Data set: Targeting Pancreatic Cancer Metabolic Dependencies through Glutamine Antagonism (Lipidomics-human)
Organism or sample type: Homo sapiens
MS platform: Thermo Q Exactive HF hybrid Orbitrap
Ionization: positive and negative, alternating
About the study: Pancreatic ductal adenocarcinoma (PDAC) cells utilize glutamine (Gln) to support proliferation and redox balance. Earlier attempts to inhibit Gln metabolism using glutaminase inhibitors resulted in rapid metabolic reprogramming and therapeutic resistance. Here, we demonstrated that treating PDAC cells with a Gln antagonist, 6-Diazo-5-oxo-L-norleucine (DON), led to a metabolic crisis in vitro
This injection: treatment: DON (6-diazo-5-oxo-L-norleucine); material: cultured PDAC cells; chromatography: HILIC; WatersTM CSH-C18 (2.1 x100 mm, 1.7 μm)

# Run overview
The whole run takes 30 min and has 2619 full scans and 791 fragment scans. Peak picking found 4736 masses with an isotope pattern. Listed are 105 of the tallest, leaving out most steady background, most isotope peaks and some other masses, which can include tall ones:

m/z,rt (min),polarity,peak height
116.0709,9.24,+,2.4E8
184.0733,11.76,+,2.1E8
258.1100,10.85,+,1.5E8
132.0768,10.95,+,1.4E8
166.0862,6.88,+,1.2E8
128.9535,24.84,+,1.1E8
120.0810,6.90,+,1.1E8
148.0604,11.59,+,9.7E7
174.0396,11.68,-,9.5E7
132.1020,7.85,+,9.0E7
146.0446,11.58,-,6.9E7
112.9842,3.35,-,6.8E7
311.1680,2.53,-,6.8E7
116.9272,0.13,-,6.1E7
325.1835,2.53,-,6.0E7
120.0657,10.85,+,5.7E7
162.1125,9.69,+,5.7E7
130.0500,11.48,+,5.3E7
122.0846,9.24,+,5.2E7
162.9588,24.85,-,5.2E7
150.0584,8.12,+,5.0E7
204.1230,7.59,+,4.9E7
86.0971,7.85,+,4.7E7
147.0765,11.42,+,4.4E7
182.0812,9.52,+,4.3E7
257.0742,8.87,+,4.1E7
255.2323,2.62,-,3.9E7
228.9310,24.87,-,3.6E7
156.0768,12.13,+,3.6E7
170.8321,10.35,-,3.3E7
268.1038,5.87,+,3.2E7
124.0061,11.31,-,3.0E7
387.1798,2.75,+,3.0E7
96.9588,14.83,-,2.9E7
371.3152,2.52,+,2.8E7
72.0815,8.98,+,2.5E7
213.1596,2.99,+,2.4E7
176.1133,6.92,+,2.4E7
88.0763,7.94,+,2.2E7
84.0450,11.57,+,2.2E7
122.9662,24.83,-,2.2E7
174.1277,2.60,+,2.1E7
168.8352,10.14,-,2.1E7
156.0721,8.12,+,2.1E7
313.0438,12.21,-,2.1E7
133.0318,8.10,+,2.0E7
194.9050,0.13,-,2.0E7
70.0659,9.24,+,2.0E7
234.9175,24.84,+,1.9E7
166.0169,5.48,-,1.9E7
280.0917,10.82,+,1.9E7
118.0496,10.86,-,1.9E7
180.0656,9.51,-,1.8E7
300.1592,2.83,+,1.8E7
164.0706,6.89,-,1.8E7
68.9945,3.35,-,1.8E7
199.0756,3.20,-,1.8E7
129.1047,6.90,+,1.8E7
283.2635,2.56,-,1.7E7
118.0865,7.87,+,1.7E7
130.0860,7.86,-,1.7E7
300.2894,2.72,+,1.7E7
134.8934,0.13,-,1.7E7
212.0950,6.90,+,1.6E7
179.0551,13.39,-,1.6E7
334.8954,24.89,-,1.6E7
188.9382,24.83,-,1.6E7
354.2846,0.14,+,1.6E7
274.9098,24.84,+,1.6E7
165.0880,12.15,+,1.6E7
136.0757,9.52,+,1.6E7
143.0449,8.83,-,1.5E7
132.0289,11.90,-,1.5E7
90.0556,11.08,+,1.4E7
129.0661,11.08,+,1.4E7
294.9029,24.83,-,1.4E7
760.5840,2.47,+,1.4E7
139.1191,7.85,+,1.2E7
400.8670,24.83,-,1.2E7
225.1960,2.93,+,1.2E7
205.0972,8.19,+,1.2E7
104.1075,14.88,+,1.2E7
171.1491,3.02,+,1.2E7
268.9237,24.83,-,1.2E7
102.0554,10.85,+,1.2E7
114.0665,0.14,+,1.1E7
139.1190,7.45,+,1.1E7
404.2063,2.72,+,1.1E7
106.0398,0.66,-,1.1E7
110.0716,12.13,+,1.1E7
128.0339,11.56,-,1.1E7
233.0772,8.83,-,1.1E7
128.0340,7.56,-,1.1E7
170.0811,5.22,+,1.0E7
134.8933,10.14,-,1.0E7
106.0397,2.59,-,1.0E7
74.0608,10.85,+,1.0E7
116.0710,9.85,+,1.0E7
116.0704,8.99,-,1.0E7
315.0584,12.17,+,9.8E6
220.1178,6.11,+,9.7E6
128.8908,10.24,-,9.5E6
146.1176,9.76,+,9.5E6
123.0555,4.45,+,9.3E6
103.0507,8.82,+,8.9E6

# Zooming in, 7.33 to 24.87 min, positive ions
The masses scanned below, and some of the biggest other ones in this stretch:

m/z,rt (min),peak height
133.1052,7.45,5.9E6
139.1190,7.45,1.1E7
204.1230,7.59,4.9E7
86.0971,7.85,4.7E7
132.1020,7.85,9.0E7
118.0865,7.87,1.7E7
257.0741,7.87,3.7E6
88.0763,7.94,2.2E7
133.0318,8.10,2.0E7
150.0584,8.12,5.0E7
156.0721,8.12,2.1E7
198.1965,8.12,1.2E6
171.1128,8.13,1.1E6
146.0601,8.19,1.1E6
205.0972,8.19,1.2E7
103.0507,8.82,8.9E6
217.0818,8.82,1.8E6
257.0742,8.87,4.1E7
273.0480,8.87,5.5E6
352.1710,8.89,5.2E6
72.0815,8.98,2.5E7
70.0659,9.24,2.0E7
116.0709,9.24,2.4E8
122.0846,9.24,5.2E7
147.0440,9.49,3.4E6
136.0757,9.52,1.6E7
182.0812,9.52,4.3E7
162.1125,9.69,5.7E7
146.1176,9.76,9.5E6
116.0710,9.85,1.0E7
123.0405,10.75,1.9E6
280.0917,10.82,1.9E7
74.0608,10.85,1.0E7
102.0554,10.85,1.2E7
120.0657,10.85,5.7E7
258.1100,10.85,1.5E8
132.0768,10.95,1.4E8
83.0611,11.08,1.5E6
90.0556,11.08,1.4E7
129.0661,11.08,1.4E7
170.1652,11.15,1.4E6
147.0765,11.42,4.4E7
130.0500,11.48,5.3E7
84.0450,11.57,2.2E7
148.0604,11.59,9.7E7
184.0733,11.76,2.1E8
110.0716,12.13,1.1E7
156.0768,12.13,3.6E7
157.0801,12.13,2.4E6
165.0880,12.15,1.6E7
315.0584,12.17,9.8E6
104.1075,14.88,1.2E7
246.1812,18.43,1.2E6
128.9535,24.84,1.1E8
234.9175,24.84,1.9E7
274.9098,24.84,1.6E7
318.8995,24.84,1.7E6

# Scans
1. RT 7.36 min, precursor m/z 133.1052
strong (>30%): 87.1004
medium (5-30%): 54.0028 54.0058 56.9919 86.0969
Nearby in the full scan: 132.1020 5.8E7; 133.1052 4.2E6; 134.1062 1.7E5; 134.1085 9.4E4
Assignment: Neutral losses: CH2O2 to 87.1004. No formula scored well. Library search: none.

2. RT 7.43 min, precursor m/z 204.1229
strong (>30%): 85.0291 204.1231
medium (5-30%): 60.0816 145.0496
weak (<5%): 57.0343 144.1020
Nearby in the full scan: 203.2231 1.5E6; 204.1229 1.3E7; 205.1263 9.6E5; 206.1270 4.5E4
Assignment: [M+H]+ of Acetylcarnitine (C9H17NO4); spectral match. CC(=O)OC(CC(=O)[O-])C[N+](C)(C)C.
Peak formulas, by exact mass:
204.1231 C9H18NO4+ (precursor)
145.0496 C6H9O4+ (C3H9N lost)
144.1020 C7H14NO2+ (C2H4O2 lost)
85.0291 C4H5O2+ acylcarnitine marker
60.0816 C3H10N+ protonated trimethylamine
57.0343 C3H5O+

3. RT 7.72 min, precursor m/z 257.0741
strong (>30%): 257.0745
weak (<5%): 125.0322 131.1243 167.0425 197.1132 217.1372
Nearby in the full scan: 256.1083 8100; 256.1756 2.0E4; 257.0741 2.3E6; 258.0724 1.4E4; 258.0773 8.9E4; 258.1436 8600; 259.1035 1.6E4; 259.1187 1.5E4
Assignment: Tentative composition C8H14N2NaO6+. Confidence 0.61.
Peak formulas, by exact mass:
257.0745 C8H14N2NaO6+ (precursor)
167.0425 C5H8N2NaO3+ (C3H6O3 lost)
125.0322 C3H6N2NaO2+

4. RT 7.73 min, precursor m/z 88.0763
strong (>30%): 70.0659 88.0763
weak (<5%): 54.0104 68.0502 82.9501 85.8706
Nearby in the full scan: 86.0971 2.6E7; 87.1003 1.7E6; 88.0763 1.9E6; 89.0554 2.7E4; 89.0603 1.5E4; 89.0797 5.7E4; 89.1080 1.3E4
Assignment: Neutral losses: H2O to 70.0659. No formula scored well. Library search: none.

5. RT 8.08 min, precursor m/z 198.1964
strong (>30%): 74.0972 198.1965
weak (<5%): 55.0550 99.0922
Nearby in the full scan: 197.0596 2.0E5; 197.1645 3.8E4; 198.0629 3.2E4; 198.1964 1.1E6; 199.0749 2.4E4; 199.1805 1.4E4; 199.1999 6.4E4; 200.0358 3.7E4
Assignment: The ion is C11H24N3+. Confidence 0.97.
Peak formulas, by exact mass:
198.1965 C11H24N3+ (precursor)
99.0922 C5H11N2+ (C6H13N lost)
74.0972 C4H12N+
55.0550 C4H7+

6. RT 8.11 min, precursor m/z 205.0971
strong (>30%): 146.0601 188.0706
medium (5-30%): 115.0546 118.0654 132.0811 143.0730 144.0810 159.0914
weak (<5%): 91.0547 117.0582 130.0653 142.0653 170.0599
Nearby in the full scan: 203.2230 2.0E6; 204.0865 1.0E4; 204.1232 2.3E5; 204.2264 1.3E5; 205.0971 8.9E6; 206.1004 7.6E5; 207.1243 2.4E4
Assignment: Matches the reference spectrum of Tryptophan. Formula C11H12N2O2, ion [M+H]+, structure NC(Cc1c[nH]c2ccccc12)C(=O)O.
Peak formulas, by exact mass:
188.0706 C11H10NO2+ (NH3 lost)
170.0599 C11H8NO+ (H2O + NH3 lost)
159.0914 C10H11N2+ tryptophan immonium
146.0601 C9H8NO+ (C2H5NO lost)
144.0810 C10H10N+ (CH3NO2 lost)
142.0653 C10H8N+ (CH5NO2 lost)
132.0811 C9H10N+ (C2H3NO2 lost)
130.0653 C9H8N+ indolylmethyl (quinolinium)
118.0654 C8H8N+ (C3H5NO2 lost)
115.0546 C9H7+ (C2H6N2O2 lost)
91.0547 C7H7+

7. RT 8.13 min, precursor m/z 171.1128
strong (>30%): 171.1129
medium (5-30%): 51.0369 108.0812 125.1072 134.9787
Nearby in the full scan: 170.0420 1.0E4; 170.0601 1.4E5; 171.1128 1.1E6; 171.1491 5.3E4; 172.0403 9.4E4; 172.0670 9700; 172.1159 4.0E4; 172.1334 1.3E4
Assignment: The ion is C8H15N2O2+. Confidence 0.99.
Candidates for C8H14N2O2 [M+H]+, with the chance of each:
O=C(O)C1NCCN2CCCC12 (0.07)
3-[amino(methylamino)methylidene]-5-ethyloxolan-2-one, CCC1CC(=C(N)NC)C(=O)O1 (0.04)
not listed (0.89)
Peak formulas, by exact mass:
171.1129 C8H15N2O2+ (precursor)
125.1072 C7H13N2+ (CH2O2 lost)
108.0812 C7H10N+ (CH5NO2 lost)

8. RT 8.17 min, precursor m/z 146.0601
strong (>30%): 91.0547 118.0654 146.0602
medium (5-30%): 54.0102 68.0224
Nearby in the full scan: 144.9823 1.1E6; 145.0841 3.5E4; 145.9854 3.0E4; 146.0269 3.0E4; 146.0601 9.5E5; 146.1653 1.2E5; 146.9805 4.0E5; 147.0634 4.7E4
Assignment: Appears at about the same time as scan 6, which has this ion among its fragments, so it may be a piece formed before the scan. Going by this scan only: The ion is C9H8NO+. Confidence 1.00.
Peak formulas, by exact mass:
146.0602 C9H8NO+ (precursor)
118.0654 C8H8N+ (CO lost)
91.0547 C7H7+ (C2HNO lost)

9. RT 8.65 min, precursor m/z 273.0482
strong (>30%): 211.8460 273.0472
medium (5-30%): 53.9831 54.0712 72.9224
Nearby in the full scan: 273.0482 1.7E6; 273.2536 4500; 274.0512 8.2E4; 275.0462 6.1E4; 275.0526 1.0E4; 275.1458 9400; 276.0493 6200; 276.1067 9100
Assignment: Reads as inorganic or metal-containing ion. Confidence 0.65.

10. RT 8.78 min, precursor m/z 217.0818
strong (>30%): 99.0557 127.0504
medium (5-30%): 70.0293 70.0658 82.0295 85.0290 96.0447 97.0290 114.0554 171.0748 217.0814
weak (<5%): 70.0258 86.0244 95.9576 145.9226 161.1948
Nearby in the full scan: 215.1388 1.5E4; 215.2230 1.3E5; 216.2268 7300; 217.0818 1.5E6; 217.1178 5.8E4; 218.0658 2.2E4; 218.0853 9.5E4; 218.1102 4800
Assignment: The ion is C8H13N2O5+. Confidence 0.92.
Peak formulas, by exact mass:
217.0814 C8H13N2O5+ (precursor)
127.0504 C5H7N2O2+ (C3H6O3 lost)
114.0554 C5H8NO2+
99.0557 C4H7N2O+
97.0290 C5H5O2+
96.0447 C5H6NO+
86.0244 C3H4NO2+
85.0290 C4H5O2+
82.0295 C4H4NO+
70.0658 C4H8N+
70.0293 C3H4NO+

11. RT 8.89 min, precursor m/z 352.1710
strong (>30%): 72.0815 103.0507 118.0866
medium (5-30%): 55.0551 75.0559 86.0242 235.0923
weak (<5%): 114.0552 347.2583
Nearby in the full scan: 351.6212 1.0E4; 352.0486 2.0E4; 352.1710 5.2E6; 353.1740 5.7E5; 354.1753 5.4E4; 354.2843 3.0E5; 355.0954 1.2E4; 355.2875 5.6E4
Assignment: Formula C13H25N3O8 ([M+H]+), rings plus double bonds: 3. No structure assigned.
Peak formulas, by exact mass:
235.0923 C8H15N2O6+
118.0866 C5H12NO2+
114.0552 C5H8NO2+
103.0507 C3H7N2O2+
86.0242 C3H4NO2+
75.0559 C2H7N2O+
72.0815 C4H10N+
55.0551 C4H7+

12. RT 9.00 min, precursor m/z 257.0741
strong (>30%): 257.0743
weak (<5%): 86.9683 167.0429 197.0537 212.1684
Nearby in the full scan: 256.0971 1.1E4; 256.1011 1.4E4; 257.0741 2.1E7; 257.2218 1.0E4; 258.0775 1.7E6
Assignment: Tentative composition C8H14N2NaO6+. Confidence 0.73.
Peak formulas, by exact mass:
257.0743 C8H14N2NaO6+ (precursor)
197.0537 C6H10N2NaO4+ (C2H4O2 lost)
167.0429 C5H8N2NaO3+ (C3H6O3 lost)

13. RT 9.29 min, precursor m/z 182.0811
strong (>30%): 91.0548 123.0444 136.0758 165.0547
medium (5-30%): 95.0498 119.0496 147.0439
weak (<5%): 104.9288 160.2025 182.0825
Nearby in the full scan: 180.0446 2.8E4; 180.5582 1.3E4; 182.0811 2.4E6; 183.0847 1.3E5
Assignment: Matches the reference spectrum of Tyrosine. Formula C9H11NO3, ion [M+H]+, structure NC(Cc1ccc(O)cc1)C(=O)O.
Peak formulas, by exact mass:
182.0825 C9H12NO3+ (precursor)
165.0547 C9H9O3+ (NH3 lost)
147.0439 C9H7O2+ (H2O + NH3 lost)
136.0758 C8H10NO+ (CH2O2 lost)
123.0444 C7H7O2+ (C2H5NO lost)
119.0496 C8H7O+ (CH5NO2 lost)
95.0498 C6H7O+ (C3H5NO2 lost)
91.0548 C7H7+ (C2H5NO3 lost)

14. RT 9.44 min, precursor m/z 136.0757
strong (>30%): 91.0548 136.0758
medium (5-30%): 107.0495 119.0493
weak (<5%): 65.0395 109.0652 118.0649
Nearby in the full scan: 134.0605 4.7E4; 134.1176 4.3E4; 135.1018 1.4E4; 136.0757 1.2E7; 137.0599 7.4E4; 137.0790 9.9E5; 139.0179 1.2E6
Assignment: Comes out with scan 13, which has this ion among its fragments, so it may be a piece broken off in the ion source. Going by this scan only: The ion is C8H10NO+. Confidence 1.00.
Peak formulas, by exact mass:
136.0758 C8H10NO+ (precursor)
119.0493 C8H7O+ (NH3 lost)
107.0495 C7H7O+ (CH3N lost)
91.0548 C7H7+ (CH3NO lost)
65.0395 C5H5+ (C3H5NO lost)

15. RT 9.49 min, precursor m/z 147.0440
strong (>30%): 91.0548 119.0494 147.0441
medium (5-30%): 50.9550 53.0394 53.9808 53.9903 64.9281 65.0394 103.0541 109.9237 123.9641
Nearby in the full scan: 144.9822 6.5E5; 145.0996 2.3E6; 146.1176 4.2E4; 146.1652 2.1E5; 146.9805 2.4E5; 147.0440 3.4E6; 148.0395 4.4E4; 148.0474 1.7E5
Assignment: This mass peaks at the same time as that of scan 13, which has this ion among its fragments, so it may be a piece formed before the scan. Without that clue: The ion is C9H7O2+. Confidence 1.00.
Peak formulas, by exact mass:
147.0441 C9H7O2+ (precursor)
119.0494 C8H7O+ (CO lost)
103.0541 C8H7+ (CO2 lost)
91.0548 C7H7+ (C2O2 lost)
65.0394 C5H5+ (C4H2O2 lost)

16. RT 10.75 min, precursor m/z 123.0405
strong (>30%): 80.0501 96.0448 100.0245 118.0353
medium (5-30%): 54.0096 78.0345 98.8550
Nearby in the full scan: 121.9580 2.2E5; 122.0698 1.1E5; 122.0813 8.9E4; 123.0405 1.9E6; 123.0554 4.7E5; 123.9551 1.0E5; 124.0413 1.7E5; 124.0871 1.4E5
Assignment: No formula scored well. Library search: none.

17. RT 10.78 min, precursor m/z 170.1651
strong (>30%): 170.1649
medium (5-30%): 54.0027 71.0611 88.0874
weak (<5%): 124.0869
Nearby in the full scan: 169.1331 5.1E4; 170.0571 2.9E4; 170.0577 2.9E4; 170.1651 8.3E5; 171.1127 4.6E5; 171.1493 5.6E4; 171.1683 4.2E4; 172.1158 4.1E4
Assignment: Likely formula C9H19N3 ([M+H]+, ion C9H20N3+). Confidence 0.76.
Peak formulas, by exact mass:
170.1649 C9H20N3+ (precursor)
88.0874 C3H10N3+ (C6H10 lost)
71.0611 C3H7N2+ (C6H13N lost)

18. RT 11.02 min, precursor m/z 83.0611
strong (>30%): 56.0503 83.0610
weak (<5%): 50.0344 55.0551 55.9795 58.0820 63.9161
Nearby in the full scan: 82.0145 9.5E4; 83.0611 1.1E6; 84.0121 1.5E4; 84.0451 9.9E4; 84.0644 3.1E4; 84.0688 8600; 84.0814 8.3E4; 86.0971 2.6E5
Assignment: Neutral losses: HCN to 56.0503. No formula scored well. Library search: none.

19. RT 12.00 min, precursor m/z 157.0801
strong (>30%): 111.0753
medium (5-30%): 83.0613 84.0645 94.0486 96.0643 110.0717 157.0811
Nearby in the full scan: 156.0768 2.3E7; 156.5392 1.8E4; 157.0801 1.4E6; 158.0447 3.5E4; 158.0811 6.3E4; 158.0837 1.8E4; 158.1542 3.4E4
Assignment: Neutral losses: CH2O2 to 111.0753. No formula scored well. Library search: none.

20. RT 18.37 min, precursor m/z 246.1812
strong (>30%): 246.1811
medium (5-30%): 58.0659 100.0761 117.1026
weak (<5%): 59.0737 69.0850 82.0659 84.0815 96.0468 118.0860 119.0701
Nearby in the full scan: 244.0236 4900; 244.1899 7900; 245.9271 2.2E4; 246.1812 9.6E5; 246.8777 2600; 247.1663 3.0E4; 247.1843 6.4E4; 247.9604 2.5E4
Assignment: [M]+ of C11H24N3O3; best candidate, uncertain: C[N+](C)(C)CC(=O)NCCCCC(N)C(=O)O. Confidence 0.60.
Candidates for C11H24N3O3 [M]+, with the chance of each:
C[N+](C)(C)CC(=O)NCCCCC(N)C(=O)O (0.60)
C[N+](C)(C)CC(=O)NC(CCCCN)C(=O)O (in silico) (0.05)
not listed (0.35)
Peak formulas, by exact mass:
246.1811 C11H24N3O3+ (precursor)
119.0701 C5H11O3+
118.0860 C5H12NO2+
117.1026 C5H13N2O+
100.0761 C5H10NO+
84.0815 C5H10N+
82.0659 C5H8N+
58.0659 C3H8N+

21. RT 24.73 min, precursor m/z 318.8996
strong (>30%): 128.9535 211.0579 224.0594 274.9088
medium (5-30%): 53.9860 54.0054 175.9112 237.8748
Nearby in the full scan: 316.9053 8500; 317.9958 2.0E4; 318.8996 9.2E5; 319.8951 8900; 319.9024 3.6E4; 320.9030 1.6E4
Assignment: Reads as inorganic or metal-containing ion. Confidence 0.65.

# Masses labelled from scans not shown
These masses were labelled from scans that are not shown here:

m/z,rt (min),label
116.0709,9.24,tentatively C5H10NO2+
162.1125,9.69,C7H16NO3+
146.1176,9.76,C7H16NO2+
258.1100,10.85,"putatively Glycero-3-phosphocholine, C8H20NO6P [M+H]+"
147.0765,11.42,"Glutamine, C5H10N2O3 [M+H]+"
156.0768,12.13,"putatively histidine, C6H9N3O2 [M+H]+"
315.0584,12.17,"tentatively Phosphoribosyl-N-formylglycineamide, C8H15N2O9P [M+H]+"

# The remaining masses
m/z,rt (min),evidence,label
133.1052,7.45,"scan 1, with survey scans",probably an isotope peak of 132.1020
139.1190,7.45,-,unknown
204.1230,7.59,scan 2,"putatively Acetylcarnitine, C9H17NO4 [M+H]+"
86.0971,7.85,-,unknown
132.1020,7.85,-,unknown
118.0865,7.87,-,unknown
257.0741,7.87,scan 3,tentatively C8H14N2NaO6+
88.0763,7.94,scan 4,unknown
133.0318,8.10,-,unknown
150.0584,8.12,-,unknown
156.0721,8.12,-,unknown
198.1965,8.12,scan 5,C11H24N3+
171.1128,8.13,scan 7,C8H15N2O2+
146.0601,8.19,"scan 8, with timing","C9H8NO+, probably an in-source fragment of the molecule that gives 205.0972 (putatively Tryptophan)"
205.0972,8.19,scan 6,"putatively Tryptophan, C11H12N2O2 [M+H]+"
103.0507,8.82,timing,probably an in-source fragment of the molecule that gives 352.1710 (C13H25N3O8)
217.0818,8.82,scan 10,C8H13N2O5+
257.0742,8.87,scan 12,tentatively C8H14N2NaO6+
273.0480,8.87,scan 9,probably an inorganic or metal-containing ion
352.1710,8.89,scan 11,probably C13H25N3O8 [M+H]+
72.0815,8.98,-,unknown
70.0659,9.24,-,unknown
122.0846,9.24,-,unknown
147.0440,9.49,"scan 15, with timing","C9H7O2+, probably an in-source fragment of the molecule that gives 182.0812 (putatively Tyrosine)"
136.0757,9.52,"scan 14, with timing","C8H10NO+, probably an in-source fragment of the molecule that gives 182.0812 (putatively Tyrosine)"
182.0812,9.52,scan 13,"putatively Tyrosine, C9H11NO3 [M+H]+"
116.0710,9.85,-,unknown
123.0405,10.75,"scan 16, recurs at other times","unknown (perhaps background, or a peak's tail)"
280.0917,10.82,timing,probably [M+Na]+ of the molecule that gives 258.1100 (putatively Glycero-3-phosphocholine)
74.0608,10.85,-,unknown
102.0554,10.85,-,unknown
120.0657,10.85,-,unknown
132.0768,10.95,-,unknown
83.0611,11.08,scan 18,unknown
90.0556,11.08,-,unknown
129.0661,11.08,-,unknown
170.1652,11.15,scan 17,probably C9H19N3 [M+H]+
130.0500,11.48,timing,probably [M+H-NH3]+ of the molecule that gives 147.0765 (Glutamine)
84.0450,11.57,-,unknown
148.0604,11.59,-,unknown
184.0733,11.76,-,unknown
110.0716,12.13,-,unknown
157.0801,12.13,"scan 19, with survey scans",probably an isotope peak of 156.0768
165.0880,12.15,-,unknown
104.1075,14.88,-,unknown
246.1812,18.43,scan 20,"tentatively C[N+](C)(C)CC(=O)NCCCCC(N)C(=O)O, C11H24N3O3 [M]+"
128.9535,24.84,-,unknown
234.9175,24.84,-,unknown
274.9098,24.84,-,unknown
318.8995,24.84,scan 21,probably an inorganic or metal-containing ion

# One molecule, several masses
- At 8.19 min, 2 masses probably come from one molecule, putatively Tryptophan (C11H12N2O2): 205.0972 [M+H]+ and 146.0601 fragment.
- At 8.89 min, 2 masses probably come from one molecule, C13H25N3O8: 352.1710 [M+H]+ and 103.0507 fragment.
- At 9.52 min, 3 masses probably come from one molecule, putatively Tyrosine (C9H11NO3): 182.0812 [M+H]+, 136.0757 fragment and 147.0440 fragment.
- At 10.85 min, 2 masses probably come from one molecule, putatively Glycero-3-phosphocholine (C8H20NO6P): 258.1100 [M+H]+ and 280.0917 [M+Na]+.
- At 11.42 min, 2 masses probably come from one molecule, Glutamine (C5H10N2O3): 147.0765 [M+H]+ and 130.0500 [M+H-NH3]+.